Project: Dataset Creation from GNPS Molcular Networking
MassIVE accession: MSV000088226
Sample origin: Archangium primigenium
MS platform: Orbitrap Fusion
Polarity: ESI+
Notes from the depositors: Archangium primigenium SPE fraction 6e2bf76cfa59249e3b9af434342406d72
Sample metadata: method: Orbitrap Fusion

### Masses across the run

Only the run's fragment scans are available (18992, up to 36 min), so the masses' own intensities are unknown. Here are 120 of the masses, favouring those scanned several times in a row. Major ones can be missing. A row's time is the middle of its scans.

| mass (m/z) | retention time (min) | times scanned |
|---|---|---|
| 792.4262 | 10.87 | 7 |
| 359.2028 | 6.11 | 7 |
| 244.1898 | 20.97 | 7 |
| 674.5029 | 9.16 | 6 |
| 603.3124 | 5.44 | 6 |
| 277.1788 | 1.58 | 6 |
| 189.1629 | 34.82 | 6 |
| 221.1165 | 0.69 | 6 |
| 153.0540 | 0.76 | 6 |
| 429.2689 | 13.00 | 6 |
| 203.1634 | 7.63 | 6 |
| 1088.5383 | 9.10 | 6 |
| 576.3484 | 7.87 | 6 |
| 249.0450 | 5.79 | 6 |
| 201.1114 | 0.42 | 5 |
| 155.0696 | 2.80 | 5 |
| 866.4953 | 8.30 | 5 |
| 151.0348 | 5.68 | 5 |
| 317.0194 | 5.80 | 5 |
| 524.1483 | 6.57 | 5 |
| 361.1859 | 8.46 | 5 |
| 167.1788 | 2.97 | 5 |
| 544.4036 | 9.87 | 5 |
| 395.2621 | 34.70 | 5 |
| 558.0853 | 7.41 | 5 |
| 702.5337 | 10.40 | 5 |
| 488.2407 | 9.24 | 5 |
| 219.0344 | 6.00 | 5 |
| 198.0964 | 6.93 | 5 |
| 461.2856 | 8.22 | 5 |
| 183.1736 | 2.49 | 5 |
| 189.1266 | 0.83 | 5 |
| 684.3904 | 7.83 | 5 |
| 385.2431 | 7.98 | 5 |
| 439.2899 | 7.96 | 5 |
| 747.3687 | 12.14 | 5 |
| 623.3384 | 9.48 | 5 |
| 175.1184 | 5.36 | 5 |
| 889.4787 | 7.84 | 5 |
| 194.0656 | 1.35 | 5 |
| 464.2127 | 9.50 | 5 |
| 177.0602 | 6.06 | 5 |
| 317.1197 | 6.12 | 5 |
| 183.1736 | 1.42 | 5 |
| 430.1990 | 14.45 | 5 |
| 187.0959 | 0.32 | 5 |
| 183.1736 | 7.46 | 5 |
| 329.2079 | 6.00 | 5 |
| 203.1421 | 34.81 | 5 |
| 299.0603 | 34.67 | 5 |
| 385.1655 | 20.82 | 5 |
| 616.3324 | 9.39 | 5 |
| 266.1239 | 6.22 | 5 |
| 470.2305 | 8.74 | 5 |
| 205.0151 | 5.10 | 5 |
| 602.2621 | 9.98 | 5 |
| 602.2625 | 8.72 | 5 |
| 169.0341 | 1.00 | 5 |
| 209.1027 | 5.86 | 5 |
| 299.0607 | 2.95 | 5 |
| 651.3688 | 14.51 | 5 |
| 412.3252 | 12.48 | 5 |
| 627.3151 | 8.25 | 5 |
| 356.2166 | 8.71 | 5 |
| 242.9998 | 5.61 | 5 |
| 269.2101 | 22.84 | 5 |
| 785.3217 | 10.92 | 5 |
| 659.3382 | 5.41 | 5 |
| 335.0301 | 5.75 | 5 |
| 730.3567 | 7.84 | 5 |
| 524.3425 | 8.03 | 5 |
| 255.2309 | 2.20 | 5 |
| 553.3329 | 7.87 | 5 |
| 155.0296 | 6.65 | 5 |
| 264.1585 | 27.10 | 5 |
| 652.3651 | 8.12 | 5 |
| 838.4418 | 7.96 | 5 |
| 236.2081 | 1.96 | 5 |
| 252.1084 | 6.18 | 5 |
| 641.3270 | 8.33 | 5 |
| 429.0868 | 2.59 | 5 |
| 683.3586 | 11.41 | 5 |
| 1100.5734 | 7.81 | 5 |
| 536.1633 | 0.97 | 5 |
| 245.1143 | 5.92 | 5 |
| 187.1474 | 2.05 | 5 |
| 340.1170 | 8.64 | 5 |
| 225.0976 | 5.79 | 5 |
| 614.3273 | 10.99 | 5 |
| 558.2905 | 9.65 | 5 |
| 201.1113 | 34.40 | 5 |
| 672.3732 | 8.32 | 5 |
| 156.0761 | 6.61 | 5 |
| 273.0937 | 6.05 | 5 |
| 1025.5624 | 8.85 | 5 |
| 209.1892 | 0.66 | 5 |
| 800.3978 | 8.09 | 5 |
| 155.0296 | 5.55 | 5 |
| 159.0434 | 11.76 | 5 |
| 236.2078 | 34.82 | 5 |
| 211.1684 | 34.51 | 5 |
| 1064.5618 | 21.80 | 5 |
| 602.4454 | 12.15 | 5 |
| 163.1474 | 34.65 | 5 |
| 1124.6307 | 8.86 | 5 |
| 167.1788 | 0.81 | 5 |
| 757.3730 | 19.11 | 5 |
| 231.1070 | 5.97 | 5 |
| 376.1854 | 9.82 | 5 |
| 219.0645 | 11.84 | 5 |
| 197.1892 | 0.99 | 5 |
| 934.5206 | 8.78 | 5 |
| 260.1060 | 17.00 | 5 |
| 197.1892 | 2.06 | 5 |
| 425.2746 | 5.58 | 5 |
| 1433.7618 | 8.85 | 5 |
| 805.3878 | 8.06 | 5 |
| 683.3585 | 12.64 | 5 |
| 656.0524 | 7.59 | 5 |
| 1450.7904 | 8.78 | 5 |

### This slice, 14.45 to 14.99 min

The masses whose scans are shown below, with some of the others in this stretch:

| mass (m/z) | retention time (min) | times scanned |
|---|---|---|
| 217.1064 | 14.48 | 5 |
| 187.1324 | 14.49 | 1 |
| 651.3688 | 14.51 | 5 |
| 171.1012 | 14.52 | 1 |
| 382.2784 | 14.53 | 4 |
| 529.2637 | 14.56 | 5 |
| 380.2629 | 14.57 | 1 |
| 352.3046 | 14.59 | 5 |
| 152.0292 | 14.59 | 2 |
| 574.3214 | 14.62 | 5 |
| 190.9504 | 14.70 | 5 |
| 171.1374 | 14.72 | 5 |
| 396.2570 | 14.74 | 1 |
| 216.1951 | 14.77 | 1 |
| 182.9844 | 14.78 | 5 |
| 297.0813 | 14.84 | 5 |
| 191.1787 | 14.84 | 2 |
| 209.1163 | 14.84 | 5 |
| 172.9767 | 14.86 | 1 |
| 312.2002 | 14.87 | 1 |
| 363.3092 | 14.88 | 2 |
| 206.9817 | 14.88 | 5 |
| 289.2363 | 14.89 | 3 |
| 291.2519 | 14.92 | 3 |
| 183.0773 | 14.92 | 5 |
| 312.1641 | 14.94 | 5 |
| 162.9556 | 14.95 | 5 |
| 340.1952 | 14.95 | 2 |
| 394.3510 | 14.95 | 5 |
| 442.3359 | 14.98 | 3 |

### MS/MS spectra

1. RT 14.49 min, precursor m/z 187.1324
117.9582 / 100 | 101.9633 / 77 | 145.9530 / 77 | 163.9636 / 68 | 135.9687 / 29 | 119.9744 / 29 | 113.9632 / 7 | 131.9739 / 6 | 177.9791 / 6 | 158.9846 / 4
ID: Tentative composition C10H19O3+. The call may need more than this one scan. Some main peaks are unassigned, so the spectrum may be mixed.

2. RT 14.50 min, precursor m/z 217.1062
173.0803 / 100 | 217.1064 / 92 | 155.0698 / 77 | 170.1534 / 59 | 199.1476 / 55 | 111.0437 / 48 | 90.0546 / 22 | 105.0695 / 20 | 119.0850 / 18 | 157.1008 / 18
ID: Tentatively Lactone G (AA-DEG), O=C1CCCCC(=O)OCCOCCO1 or a related isomer (C10H16O5, [M+H]+).
Fragment ions: 105.0695 = C8H9+; 111.0437 = C6H7O2+; 119.0850 = C9H11+; 155.0698 = C8H11O3+ loss of C2H6O2; 173.0803 = C8H13O4+ loss of C2H4O; 217.1064 = C10H17O5+ precursor
Candidates for C10H16O5 [M+H]+, with the chance of each: Lactone G (AA-DEG), O=C1CCCCC(=O)OCCOCCO1, p=25%; not listed, p=75%

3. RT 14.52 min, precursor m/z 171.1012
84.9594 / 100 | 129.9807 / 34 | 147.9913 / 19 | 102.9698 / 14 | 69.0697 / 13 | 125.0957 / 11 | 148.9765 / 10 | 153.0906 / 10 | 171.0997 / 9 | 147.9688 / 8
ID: Ion formula C9H15O3+; adduct and structure open. This ion alone may not settle the call. Some main peaks are unassigned, so the spectrum may be mixed.

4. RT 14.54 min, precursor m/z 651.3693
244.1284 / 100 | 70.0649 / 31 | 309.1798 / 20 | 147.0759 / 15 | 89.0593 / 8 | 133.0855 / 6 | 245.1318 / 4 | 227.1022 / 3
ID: Tentative composition C31H51N6O9+.
Fragment ions: 70.0649 = C4H8N+; 147.0759 = C5H11N2O3+; 244.1284 = C10H18N3O4+; 309.1798 = C16H25N2O4+

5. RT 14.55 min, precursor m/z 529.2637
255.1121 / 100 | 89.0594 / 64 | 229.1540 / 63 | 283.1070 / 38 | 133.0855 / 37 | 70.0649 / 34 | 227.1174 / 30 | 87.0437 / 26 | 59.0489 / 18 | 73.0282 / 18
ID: Tentative composition C27H37N4O7+. This ion alone may not settle the call.
Fragment ions: 59.0489 = C3H7O+; 70.0649 = C4H8N+; 73.0282 = C3H5O2+; 87.0437 = C4H7O2+; 227.1174 = C14H15N2O+; 229.1540 = C11H21N2O3+; 255.1121 = C15H15N2O2+; 283.1070 = C16H15N2O3+

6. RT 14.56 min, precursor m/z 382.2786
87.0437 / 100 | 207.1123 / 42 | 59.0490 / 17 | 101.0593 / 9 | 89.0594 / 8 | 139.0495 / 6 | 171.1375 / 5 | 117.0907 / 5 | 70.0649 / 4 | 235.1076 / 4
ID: Ion C18H40NO7+, likely [M+NH4]+ of C18H36O7; structure open.
Fragment ions: 59.0490 = C3H7O+; 87.0437 = C4H7O2+; 89.0594 = C4H9O2+; 101.0593 = C5H9O2+; 117.0907 = C6H13O2+; 171.1375 = C10H19O2+

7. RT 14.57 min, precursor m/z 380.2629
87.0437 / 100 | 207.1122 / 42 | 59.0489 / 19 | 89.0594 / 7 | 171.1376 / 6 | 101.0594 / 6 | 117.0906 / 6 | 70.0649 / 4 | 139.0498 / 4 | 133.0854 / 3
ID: Small ions: 171.1376 C10H19O2+, 117.0906 C6H13O2+, 101.0594 C5H9O2+, 89.0594 C4H9O2+, 87.0437 C4H7O2+, 59.0489 C3H7O+.

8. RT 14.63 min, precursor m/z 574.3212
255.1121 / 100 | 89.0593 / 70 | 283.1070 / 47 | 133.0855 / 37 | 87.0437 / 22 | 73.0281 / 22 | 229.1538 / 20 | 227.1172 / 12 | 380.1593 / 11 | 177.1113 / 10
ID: Tentative composition C28H48NO11+. The call may need more than this one scan.

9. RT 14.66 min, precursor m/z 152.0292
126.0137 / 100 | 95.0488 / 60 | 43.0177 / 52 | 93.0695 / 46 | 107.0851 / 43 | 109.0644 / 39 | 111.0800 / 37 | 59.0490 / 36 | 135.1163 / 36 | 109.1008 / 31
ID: Unknown.

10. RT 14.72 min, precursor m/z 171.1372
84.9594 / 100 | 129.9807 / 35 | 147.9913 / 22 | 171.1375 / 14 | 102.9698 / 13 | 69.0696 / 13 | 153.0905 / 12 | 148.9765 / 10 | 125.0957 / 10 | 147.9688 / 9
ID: Ion C10H19O2+, likely [M+H]+ of C10H18O2; structure open. Some main peaks are unassigned, so the spectrum may be mixed.

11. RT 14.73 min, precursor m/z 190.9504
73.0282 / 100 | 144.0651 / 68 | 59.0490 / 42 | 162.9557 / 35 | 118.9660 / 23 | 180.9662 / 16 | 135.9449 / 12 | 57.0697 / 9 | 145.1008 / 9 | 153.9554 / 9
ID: Mass differences fit CO to 162.9557.

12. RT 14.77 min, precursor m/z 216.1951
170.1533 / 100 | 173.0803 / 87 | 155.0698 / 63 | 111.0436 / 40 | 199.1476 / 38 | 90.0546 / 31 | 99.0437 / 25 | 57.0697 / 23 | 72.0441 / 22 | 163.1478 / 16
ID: Tentative composition C12H26NO2+.
Fragment ions: 57.0697 = C4H9+; 72.0441 = C3H6NO+; 90.0546 = C3H8NO2+; 99.0437 = C5H7O2+; 163.1478 = C12H19+ loss of 2 H2O + NH3; 170.1533 = C10H20NO+ loss of C2H6O

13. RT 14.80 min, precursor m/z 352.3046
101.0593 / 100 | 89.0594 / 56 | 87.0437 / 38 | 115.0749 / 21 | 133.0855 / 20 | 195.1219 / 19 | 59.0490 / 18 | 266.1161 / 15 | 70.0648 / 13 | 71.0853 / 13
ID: Tentatively 2-[2-[2-(2-decoxyethoxy)ethoxy]ethoxy]ethanol, CCCCCCCCCCOCCOCCOCCOCCO or a related isomer (C18H38O5, [M+NH4]+). Likely class: Organooxygen compounds.
Fragment ions: 59.0490 = C3H7O+; 71.0853 = C5H11+; 87.0437 = C4H7O2+; 101.0593 = C5H9O2+; 115.0749 = C6H11O2+; 195.1219 = C8H19O5+

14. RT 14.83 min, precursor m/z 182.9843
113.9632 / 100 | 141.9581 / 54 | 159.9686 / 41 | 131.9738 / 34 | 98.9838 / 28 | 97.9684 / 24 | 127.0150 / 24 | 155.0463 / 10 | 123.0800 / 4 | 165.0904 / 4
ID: Reads as iron adduct ion (FeC5H7N2O2+).

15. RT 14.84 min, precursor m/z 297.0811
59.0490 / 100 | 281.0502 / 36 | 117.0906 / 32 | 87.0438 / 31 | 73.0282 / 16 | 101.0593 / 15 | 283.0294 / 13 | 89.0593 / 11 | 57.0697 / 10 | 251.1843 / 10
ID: Small ions: 101.0593 C5H9O2+, 89.0593 C4H9O2+, 87.0438 C4H7O2+, 73.0282 C3H5O2+, 59.0490 C3H7O+, 57.0697 C4H9+.

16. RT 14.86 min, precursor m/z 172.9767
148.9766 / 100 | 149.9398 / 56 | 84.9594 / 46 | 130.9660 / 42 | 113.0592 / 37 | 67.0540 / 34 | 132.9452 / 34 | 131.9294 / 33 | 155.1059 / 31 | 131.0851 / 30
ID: Reads as iron adduct ion (FeC5H6N2Na+). A better scan would help confirm this.

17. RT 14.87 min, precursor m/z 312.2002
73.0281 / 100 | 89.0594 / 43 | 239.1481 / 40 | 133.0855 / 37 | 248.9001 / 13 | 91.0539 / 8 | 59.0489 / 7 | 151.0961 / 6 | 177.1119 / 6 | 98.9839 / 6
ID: Ion C13H30NO7+, likely [M+NH4]+ of C13H26O7; structure open.
Fragment ions: 59.0489 = C3H7O+; 73.0281 = C3H5O2+; 89.0594 = C4H9O2+; 91.0539 = C7H7+; 133.0855 = C6H13O3+; 151.0961 = C6H15O4+; 177.1119 = C8H17O4+; 239.1481 = C10H23O6+ loss of C3H7NO

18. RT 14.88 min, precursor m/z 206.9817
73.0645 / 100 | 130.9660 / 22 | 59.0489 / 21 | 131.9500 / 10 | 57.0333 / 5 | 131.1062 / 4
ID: Unknown.

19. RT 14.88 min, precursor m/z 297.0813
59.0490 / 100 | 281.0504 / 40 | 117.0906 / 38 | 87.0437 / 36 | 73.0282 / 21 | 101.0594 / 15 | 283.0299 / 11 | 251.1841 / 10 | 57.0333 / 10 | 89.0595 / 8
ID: Small ions: 101.0594 C5H9O2+, 89.0595 C4H9O2+, 87.0437 C4H7O2+, 73.0282 C3H5O2+, 59.0490 C3H7O+, 57.0333 C3H5O+.

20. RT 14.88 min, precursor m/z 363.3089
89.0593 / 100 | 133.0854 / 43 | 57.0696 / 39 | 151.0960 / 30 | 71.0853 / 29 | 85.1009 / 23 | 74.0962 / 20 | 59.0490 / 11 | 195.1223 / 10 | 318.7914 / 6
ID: Tentatively 2-[2-[2-[2-(5-methylundecoxy)ethoxy]ethoxy]ethoxy]ethanol, CCCCCCC(C)CCCCOCCOCCOCCOCCO or a related isomer (C20H42O5, [M+H]+). Likely class: Organooxygen compounds.
Fragment ions: 57.0696 = C4H9+; 59.0490 = C3H7O+; 71.0853 = C5H11+; 85.1009 = C6H13+; 151.0960 = C6H15O4+; 195.1223 = C8H19O5+

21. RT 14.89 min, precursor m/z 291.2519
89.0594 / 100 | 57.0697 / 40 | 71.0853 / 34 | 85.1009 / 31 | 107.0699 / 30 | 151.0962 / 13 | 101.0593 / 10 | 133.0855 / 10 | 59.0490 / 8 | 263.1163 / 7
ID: Tentatively 2-[2-(2-decoxyethoxy)ethoxy]ethanol, CCCCCCCCCCOCCOCCOCCO or a related isomer (C16H34O4, [M+H]+). Likely class: Organooxygen compounds.
Fragment ions: 57.0697 = C4H9+; 59.0490 = C3H7O+; 71.0853 = C5H11+; 85.1009 = C6H13+; 101.0593 = C5H9O2+; 107.0699 = C4H11O3+; 151.0962 = C6H15O4+

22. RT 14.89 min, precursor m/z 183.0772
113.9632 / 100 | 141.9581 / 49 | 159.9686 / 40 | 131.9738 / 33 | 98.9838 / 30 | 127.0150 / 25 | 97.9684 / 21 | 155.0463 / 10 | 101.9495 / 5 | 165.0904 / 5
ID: Tentative composition C6H16O4P+. Some main peaks are unassigned, so the spectrum may be mixed.

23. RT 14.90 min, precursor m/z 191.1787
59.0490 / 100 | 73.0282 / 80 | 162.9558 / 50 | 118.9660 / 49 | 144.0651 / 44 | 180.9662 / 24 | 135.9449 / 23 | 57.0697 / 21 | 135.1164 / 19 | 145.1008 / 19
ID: Tentative composition C14H23+. The call may need more than this one scan. Some main peaks are unassigned, so the spectrum may be mixed.

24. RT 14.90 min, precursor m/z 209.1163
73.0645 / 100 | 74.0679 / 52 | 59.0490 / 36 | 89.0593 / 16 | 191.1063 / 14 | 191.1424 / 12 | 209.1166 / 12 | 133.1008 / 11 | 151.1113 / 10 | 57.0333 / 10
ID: Ion C12H17O3+, likely [M+H]+ of C12H16O3; structure open.
Fragment ions: 57.0333 = C3H5O+; 59.0490 = C3H7O+; 73.0645 = C4H9O+; 133.1008 = C10H13+ loss of C2H4O3; 151.1113 = C10H15O+ loss of C2H2O2; 191.1063 = C12H15O2+ loss of H2O; 209.1166 = C12H17O3+ precursor

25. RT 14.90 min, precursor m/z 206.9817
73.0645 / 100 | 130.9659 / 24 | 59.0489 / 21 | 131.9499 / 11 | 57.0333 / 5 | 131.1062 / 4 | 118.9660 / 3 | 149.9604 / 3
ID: Mass differences fit C2H5NO2 to 131.9499.

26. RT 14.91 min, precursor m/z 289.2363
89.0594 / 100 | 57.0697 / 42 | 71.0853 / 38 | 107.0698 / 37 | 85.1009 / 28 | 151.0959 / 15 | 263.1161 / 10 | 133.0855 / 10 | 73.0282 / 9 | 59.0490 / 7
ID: Ion C16H33O4+, likely [M+H]+ of C16H32O4; structure open. Likely class: Organooxygen compounds.
Fragment ions: 57.0697 = C4H9+; 59.0490 = C3H7O+; 71.0853 = C5H11+; 73.0282 = C3H5O2+; 85.1009 = C6H13+; 107.0698 = C4H11O3+; 151.0959 = C6H15O4+
Candidates, with the chance of each: CCCCCCCCOCCOCCOCCOCCO as [M+H-H2O]+, p=17%; CCCCCCCCC=COCCOCCOCCO as [M+H]+ (in silico), p=12%; not listed, p=71%

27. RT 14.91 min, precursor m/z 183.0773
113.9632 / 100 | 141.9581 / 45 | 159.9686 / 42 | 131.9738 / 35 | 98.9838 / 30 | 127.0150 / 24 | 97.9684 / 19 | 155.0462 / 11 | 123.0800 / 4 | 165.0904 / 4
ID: Tentative composition C6H16O4P+. Some main peaks are unassigned, so the spectrum may be mixed.

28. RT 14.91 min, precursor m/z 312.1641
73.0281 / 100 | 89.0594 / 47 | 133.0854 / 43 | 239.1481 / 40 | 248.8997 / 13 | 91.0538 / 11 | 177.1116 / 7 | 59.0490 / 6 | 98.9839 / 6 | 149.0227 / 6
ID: Ion C12H26NO8+, likely [M+NH4]+ of C12H22O8; structure open.
Fragment ions: 59.0490 = C3H7O+; 73.0281 = C3H5O2+; 89.0594 = C4H9O2+; 91.0538 = C7H7+; 133.0854 = C6H13O3+; 149.0227 = C8H5O3+; 177.1116 = C8H17O4+; 239.1481 = C10H23O6+ loss of C2H3NO2
Candidates for C12H22O8 [M+NH4]+, with the chance of each: O=COCCOCCOCCOCCOCCOC=O (in silico), p=14%; O=C(O)CCOCCOCCOCCOCCC(=O)O, p=7%; not listed, p=79%

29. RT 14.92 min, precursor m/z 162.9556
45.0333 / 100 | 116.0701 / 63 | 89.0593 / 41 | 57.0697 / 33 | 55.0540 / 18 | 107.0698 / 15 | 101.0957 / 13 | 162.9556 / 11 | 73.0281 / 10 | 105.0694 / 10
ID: Unassigned.

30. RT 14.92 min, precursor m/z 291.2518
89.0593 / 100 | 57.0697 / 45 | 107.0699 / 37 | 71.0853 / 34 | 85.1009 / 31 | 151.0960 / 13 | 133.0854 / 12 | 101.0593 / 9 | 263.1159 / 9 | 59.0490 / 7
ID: Tentatively 2-[2-(2-decoxyethoxy)ethoxy]ethanol, CCCCCCCCCCOCCOCCOCCO or a related isomer (C16H34O4, [M+H]+). Likely class: Organooxygen compounds.
Fragment ions: 57.0697 = C4H9+; 59.0490 = C3H7O+; 71.0853 = C5H11+; 85.1009 = C6H13+; 101.0593 = C5H9O2+; 107.0699 = C4H11O3+; 151.0960 = C6H15O4+

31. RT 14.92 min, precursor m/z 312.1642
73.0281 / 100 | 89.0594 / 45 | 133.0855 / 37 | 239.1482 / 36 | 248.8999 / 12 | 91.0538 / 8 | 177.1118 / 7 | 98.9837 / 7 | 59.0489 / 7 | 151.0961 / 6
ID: Ion C12H26NO8+, likely [M+NH4]+ of C12H22O8; structure open.
Fragment ions: 59.0489 = C3H7O+; 73.0281 = C3H5O2+; 89.0594 = C4H9O2+; 91.0538 = C7H7+; 133.0855 = C6H13O3+; 151.0961 = C6H15O4+; 177.1118 = C8H17O4+; 239.1482 = C10H23O6+ loss of C2H3NO2
Candidates for C12H22O8 [M+NH4]+, with the chance of each: O=COCCOCCOCCOCCOCCOC=O (in silico), p=14%; O=C(O)CCOCCOCCOCCOCCC(=O)O, p=7%; not listed, p=79%

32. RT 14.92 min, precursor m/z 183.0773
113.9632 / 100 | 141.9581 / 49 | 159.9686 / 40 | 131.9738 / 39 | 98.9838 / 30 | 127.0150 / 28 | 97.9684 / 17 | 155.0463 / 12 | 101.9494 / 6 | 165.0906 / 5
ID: Tentative composition C6H16O4P+. Some main peaks are unassigned, so the spectrum may be mixed.

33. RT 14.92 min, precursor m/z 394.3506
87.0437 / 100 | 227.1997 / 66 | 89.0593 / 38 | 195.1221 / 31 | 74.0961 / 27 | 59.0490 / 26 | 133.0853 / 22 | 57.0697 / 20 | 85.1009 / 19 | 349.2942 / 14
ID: Tentative composition C21H48NO5+.
Fragment ions: 57.0697 = C4H9+; 59.0490 = C3H7O+; 85.1009 = C6H13+; 87.0437 = C4H7O2+; 195.1221 = C8H19O5+; 349.2942 = C19H41O5+ loss of C2H7N

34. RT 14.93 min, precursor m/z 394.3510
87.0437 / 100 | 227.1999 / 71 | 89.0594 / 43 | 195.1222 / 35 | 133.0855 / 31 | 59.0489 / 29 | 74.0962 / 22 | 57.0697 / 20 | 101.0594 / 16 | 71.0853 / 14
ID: Tentative composition C21H48NO5+.
Fragment ions: 57.0697 = C4H9+; 59.0489 = C3H7O+; 71.0853 = C5H11+; 87.0437 = C4H7O2+; 101.0594 = C5H9O2+; 195.1222 = C8H19O5+

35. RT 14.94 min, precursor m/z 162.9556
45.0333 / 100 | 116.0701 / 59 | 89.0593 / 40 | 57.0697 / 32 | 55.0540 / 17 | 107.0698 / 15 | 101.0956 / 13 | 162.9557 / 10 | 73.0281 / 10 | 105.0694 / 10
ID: No annotation.

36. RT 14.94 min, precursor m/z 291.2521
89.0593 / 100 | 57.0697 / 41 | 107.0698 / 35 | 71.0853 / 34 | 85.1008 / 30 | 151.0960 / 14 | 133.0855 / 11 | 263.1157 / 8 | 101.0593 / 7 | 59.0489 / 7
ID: Tentatively 2-[2-(2-decoxyethoxy)ethoxy]ethanol, CCCCCCCCCCOCCOCCOCCO or a related isomer (C16H34O4, [M+H]+). Likely class: Organooxygen compounds.
Fragment ions: 57.0697 = C4H9+; 59.0489 = C3H7O+; 71.0853 = C5H11+; 85.1008 = C6H13+; 101.0593 = C5H9O2+; 107.0698 = C4H11O3+; 151.0960 = C6H15O4+

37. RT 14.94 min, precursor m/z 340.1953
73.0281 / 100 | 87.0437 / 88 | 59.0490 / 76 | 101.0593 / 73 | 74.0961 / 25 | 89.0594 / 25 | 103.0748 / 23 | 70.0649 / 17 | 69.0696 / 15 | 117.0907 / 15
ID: Ion formula C14H30NO8+; adduct and structure open.
Fragment ions: 59.0490 = C3H7O+; 69.0696 = C5H9+; 73.0281 = C3H5O2+; 87.0437 = C4H7O2+; 89.0594 = C4H9O2+; 101.0593 = C5H9O2+; 103.0748 = C5H11O2+; 117.0907 = C6H13O2+

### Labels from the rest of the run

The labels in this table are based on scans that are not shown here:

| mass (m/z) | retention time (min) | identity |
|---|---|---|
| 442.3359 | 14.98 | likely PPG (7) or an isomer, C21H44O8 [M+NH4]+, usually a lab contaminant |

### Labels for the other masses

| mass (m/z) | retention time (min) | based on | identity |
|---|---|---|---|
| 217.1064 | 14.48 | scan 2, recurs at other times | tentatively Lactone G (AA-DEG) or an isomer, C10H16O5 [M+H]+, usually a lab contaminant (perhaps background, or a peak's tail) |
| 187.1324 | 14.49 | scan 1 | tentatively C10H19O3+ (the spectrum may be mixed) |
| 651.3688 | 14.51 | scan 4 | tentatively C31H51N6O9+ |
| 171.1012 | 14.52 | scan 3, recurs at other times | probably C9H15O3+ (the spectrum may be mixed) (perhaps background, or a peak's tail) |
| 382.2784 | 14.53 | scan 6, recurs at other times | probably C18H36O7 [M+NH4]+ (perhaps background, or a peak's tail) |
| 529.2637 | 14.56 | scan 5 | tentatively C27H37N4O7+ |
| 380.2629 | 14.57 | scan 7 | unknown |
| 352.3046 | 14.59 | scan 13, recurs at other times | tentatively 2-[2-[2-(2-decoxyethoxy)ethoxy]ethoxy]ethanol or an isomer, C18H38O5 [M+NH4]+, usually a lab contaminant (perhaps background, or a peak's tail) |
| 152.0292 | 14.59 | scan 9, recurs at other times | unknown (perhaps background, or a peak's tail) |
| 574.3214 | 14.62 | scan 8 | tentatively C28H48NO11+ |
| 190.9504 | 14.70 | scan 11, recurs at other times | unknown (perhaps background, or a peak's tail) |
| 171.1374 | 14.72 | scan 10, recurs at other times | probably C10H18O2 [M+H]+ (the spectrum may be mixed) (perhaps background, or a peak's tail) |
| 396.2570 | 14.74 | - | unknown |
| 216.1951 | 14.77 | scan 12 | tentatively C12H26NO2+ |
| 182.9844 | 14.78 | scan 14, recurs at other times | probably an iron adduct ion (perhaps background, or a peak's tail) |
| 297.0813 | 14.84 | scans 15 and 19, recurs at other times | unknown (perhaps background, or a peak's tail) |
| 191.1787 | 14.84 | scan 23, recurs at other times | tentatively C14H23+ (the spectrum may be mixed) (perhaps background, or a peak's tail) |
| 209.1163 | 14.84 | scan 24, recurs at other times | probably C12H16O3 [M+H]+ (perhaps background, or a peak's tail) |
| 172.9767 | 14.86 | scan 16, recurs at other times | probably an iron adduct ion (perhaps background, or a peak's tail) |
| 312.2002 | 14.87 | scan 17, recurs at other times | probably C13H26O7 [M+NH4]+ (perhaps background, or a peak's tail) |
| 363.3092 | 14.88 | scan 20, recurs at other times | tentatively 2-[2-[2-[2-(5-methylundecoxy)ethoxy]ethoxy]ethoxy]ethanol or an isomer, C20H42O5 [M+H]+, usually a lab contaminant (perhaps background, or a peak's tail) |
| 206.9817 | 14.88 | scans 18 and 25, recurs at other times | unknown (perhaps background, or a peak's tail) |
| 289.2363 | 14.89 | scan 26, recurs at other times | probably C16H32O4 [M+H]+ (perhaps background, or a peak's tail) |
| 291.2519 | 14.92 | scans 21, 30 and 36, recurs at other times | tentatively 2-[2-(2-decoxyethoxy)ethoxy]ethanol or an isomer, C16H34O4 [M+H]+, usually a lab contaminant (perhaps background, or a peak's tail) |
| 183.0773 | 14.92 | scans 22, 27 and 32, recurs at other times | tentatively C6H16O4P+ (the spectrum may be mixed) (perhaps background, or a peak's tail) |
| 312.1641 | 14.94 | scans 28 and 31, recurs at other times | probably C12H22O8 [M+NH4]+ (perhaps background, or a peak's tail) |
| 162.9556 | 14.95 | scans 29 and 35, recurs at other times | unknown (perhaps background, or a peak's tail) |
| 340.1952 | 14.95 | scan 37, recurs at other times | C14H30NO8+ (perhaps background, or a peak's tail) |
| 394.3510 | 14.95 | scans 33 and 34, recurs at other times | tentatively C21H48NO5+ (perhaps background, or a peak's tail) |